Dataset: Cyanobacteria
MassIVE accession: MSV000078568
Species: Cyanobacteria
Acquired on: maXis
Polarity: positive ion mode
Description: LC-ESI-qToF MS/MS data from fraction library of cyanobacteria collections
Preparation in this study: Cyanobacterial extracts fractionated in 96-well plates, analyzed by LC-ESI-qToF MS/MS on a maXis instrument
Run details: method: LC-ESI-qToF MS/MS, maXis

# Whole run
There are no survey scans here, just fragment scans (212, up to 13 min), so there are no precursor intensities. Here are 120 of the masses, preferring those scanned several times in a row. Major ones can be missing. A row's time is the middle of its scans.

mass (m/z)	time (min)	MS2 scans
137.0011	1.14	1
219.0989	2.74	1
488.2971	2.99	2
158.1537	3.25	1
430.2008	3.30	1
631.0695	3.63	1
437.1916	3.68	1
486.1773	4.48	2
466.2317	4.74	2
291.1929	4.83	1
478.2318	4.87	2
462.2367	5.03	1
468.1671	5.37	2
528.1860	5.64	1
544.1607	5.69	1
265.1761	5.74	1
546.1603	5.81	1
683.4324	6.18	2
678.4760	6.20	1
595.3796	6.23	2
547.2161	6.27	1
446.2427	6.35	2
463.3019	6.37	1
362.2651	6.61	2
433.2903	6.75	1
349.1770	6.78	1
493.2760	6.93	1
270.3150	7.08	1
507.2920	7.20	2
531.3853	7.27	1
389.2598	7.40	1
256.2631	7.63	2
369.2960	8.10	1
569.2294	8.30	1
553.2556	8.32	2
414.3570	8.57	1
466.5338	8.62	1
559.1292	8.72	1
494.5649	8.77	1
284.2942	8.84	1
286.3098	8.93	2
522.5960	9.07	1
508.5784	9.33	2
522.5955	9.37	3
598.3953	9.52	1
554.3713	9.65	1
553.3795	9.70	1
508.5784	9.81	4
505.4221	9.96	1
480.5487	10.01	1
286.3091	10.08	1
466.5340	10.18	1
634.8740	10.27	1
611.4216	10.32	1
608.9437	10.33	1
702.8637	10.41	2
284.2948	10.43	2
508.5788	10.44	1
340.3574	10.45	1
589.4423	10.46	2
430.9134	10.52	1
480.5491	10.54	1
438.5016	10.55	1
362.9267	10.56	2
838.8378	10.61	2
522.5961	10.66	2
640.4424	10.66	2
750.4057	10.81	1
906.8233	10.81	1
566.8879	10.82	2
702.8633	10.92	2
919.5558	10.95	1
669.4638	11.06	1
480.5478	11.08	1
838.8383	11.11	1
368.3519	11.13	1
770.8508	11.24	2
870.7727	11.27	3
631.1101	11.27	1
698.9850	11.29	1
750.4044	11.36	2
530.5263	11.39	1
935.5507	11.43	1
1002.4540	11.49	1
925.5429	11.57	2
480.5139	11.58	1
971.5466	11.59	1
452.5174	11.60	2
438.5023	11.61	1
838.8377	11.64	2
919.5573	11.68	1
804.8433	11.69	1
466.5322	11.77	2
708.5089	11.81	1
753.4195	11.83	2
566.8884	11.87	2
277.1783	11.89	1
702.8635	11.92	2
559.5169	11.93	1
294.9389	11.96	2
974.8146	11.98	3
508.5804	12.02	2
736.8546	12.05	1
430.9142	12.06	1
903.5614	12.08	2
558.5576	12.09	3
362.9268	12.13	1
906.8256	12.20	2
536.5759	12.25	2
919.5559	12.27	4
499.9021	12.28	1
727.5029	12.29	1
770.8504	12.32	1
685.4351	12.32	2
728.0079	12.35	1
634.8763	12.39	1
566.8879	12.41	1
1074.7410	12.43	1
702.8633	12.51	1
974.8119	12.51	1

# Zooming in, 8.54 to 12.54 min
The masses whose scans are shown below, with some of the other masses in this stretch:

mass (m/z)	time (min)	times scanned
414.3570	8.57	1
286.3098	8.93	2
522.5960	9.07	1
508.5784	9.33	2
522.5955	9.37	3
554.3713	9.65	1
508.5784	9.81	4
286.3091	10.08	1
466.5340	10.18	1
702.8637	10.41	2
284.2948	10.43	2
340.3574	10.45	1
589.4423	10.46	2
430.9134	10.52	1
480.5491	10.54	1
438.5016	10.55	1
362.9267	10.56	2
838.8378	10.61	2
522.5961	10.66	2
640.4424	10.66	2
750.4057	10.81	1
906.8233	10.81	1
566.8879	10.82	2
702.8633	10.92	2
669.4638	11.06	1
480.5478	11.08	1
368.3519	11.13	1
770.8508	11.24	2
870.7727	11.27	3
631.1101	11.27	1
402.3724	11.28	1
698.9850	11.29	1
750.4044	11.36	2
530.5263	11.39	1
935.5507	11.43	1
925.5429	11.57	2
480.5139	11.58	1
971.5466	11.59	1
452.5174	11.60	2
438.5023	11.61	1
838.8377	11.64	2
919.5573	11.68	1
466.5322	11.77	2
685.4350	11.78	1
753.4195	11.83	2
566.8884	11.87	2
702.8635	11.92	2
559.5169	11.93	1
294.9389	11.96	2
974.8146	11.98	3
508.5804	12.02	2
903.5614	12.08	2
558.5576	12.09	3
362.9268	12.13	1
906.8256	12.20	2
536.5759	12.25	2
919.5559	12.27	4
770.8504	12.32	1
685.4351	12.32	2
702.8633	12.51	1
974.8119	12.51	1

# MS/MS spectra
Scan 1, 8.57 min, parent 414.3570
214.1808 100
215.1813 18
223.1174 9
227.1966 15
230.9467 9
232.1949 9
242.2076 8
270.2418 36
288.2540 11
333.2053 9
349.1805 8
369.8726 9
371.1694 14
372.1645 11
The ion is C24H48NO4+. (p = 0.97).
Fragment ions: m/z 214.1808 C12H24NO2+; m/z 270.2418 C16H32NO2+; m/z 288.2540 C16H34NO3+

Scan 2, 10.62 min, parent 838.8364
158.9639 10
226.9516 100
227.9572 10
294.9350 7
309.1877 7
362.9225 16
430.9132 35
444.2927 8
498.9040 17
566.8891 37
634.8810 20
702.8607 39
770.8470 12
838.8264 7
Reads as salt cluster ion. (p = 0.77)

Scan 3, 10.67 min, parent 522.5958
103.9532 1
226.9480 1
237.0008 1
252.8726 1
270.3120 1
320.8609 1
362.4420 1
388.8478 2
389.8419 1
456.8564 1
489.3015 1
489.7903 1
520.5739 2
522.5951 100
Best ion formula, uncertain: C36H76N+. This scan alone may not settle the call.

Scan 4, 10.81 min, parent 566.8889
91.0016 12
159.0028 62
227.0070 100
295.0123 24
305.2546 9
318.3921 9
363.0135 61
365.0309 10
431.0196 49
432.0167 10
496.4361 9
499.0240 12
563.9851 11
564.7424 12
Reads as salt cluster ion. This scan alone may not settle the call. (p = 0.68)

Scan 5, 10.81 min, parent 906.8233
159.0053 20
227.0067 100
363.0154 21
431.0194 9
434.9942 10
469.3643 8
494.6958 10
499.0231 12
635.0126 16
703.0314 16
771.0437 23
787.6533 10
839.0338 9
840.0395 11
Reads as salt cluster ion. This scan alone may not settle the call. (p = 0.88)

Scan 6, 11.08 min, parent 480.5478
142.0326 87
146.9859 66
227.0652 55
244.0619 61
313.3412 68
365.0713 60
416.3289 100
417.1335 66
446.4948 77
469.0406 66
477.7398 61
Best ion formula, uncertain: C33H70N+. This scan alone may not settle the call.

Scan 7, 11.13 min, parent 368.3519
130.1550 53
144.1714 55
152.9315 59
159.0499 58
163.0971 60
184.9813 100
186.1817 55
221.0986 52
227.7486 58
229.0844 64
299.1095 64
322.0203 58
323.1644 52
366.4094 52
Best ion formula, uncertain: C23H46NO2+. This scan alone may not settle the call. Some main peaks are unassigned, so the spectrum may be mixed.

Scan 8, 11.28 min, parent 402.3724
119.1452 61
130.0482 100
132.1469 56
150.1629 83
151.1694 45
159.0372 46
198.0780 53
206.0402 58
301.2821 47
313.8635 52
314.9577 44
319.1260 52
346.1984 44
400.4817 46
Best ion formula, uncertain: C27H48NO+. This scan alone may not settle the call. Some main peaks are unassigned, so the spectrum may be mixed.

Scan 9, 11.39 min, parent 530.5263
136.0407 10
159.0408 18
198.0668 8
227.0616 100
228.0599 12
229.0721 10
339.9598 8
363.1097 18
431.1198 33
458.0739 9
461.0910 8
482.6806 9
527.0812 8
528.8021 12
Best ion formula, uncertain: C34H69NNaO+. Another ion of the same compound would help confirm this. Some main peaks are unassigned, so the spectrum may be mixed.

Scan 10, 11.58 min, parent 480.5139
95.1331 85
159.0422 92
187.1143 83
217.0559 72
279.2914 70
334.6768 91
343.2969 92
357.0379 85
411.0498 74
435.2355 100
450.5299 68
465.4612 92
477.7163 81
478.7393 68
Best ion formula, uncertain: C32H66NO+. This scan alone may not settle the call.

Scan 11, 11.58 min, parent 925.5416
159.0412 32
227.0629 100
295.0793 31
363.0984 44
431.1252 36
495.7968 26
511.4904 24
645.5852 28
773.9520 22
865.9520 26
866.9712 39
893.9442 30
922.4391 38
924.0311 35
Best ion formula, uncertain: C55H74N4NaO7+. Another ion of the same compound would help confirm this.

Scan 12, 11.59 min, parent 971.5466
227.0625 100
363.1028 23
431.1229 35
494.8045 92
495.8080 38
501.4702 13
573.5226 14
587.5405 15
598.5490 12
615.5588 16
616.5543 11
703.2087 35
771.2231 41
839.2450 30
Best ion formula, uncertain: C56H76N4NaO9+. Another ion of the same compound would help confirm this.

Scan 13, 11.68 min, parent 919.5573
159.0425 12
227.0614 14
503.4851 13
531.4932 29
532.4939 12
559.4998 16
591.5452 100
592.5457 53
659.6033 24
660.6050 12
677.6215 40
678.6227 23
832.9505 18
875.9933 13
Best ion formula, uncertain: C47H85O13P2+. This scan alone may not settle the call. (p = 0.72).
Fragment ions: m/z 659.6033 C43H79O4+

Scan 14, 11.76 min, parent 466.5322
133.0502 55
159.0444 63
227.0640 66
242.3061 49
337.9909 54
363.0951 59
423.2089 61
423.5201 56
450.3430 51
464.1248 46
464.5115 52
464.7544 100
Best ion formula, uncertain: C32H68N+. This scan alone may not settle the call.

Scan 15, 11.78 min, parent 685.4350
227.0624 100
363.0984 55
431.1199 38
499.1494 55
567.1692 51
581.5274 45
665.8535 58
The ion is C42H63NaO4P+. Another ion of the same compound would help confirm this.

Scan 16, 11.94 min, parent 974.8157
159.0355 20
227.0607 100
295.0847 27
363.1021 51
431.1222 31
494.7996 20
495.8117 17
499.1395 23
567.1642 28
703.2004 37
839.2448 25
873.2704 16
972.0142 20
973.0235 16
Best ion formula, uncertain: C63H108NO6+. This scan alone may not settle the call. Some main peaks are unassigned, so the spectrum may be mixed.

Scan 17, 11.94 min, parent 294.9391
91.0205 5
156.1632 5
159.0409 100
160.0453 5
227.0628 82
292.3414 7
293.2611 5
Reads as salt cluster ion. This scan alone may not settle the call. (p = 0.69)

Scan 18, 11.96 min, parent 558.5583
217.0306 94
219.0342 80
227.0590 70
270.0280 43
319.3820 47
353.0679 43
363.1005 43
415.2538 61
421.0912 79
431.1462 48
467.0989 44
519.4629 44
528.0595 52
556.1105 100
Best ion formula, uncertain: C36H73NNaO+. Another ion of the same compound would help confirm this. Some main peaks are unassigned, so the spectrum may be mixed.

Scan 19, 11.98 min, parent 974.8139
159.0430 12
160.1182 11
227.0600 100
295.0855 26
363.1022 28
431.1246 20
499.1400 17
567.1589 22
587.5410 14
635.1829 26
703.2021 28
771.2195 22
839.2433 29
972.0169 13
Best ion formula, uncertain: C63H108NO6+.

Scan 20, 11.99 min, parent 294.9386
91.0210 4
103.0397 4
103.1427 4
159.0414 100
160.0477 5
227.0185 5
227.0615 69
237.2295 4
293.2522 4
Reads as salt cluster ion. This scan alone may not settle the call. (p = 0.52)

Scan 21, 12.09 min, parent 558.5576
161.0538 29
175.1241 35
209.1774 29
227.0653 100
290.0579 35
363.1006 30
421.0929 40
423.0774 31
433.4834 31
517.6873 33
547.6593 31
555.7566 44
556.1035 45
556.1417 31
Best ion formula, uncertain: C36H73NNaO+. Another ion of the same compound would help confirm this.

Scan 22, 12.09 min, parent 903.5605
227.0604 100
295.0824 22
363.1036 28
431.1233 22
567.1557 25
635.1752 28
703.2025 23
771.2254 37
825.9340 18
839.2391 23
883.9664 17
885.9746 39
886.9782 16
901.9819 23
Best ion formula, uncertain: C55H75N4O7+. This scan alone may not settle the call.

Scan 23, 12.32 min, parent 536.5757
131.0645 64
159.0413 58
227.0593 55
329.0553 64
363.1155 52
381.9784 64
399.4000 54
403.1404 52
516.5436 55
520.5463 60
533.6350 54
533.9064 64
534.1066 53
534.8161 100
Best ion formula, uncertain: C36H74NO+. This scan alone may not settle the call.

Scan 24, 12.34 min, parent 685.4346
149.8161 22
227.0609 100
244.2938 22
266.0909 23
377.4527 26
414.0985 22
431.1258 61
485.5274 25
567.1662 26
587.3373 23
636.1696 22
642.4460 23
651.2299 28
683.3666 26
Best ion formula, uncertain: C42H63NaO4P+. Another ion of the same compound would help confirm this.

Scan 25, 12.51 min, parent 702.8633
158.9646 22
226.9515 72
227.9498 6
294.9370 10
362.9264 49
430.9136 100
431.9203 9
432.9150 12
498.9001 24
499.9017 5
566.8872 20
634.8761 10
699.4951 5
Reads as salt cluster ion. (p = 0.91)

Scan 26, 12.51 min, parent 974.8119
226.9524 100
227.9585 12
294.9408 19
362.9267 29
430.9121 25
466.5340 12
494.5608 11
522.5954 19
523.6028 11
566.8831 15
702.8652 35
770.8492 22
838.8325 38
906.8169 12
Best ion formula, uncertain: C63H108NO6+. This scan alone may not settle the call. Some main peaks are unassigned, so the spectrum may be mixed.

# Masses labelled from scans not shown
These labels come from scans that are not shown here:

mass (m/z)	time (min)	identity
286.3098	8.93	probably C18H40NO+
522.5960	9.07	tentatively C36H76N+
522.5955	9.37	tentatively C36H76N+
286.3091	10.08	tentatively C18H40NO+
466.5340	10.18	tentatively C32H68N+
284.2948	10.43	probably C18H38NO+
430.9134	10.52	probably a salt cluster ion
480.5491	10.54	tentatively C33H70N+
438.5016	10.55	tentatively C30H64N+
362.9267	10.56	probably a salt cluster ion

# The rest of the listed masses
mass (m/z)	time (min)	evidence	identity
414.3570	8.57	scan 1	C24H48NO4+
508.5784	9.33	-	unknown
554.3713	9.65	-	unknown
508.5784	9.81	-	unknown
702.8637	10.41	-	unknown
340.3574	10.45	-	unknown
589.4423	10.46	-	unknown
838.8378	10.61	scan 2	probably a salt cluster ion
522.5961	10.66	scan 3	tentatively C36H76N+
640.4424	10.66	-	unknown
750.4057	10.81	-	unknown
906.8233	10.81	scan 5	probably a salt cluster ion
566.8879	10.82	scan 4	probably a salt cluster ion
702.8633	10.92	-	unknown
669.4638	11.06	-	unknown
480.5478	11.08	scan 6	tentatively C33H70N+
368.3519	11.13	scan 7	tentatively C23H46NO2+ (the spectrum may be mixed)
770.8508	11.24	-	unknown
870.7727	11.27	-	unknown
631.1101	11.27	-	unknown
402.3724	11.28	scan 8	tentatively C27H48NO+ (the spectrum may be mixed)
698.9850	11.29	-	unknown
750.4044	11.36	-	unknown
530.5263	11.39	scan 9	tentatively C34H69NNaO+ (the spectrum may be mixed)
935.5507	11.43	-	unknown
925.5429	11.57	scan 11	tentatively C55H74N4NaO7+
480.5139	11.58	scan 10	tentatively C32H66NO+
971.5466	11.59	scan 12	tentatively C56H76N4NaO9+
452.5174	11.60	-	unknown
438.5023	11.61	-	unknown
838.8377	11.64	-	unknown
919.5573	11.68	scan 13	tentatively C47H85O13P2+
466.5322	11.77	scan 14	tentatively C32H68N+
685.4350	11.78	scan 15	probably C42H63NaO4P+
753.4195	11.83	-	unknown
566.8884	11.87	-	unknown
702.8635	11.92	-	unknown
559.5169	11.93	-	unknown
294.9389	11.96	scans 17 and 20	probably a salt cluster ion
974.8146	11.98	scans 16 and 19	tentatively C63H108NO6+ (the spectrum may be mixed)
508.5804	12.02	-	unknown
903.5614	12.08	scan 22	tentatively C55H75N4O7+
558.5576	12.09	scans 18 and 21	tentatively C36H73NNaO+ (the spectrum may be mixed)
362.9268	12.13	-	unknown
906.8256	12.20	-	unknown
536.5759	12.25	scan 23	tentatively C36H74NO+
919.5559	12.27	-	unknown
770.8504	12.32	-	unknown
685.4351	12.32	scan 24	tentatively C42H63NaO4P+
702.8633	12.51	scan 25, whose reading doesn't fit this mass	unknown
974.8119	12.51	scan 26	tentatively C63H108NO6+ (the spectrum may be mixed)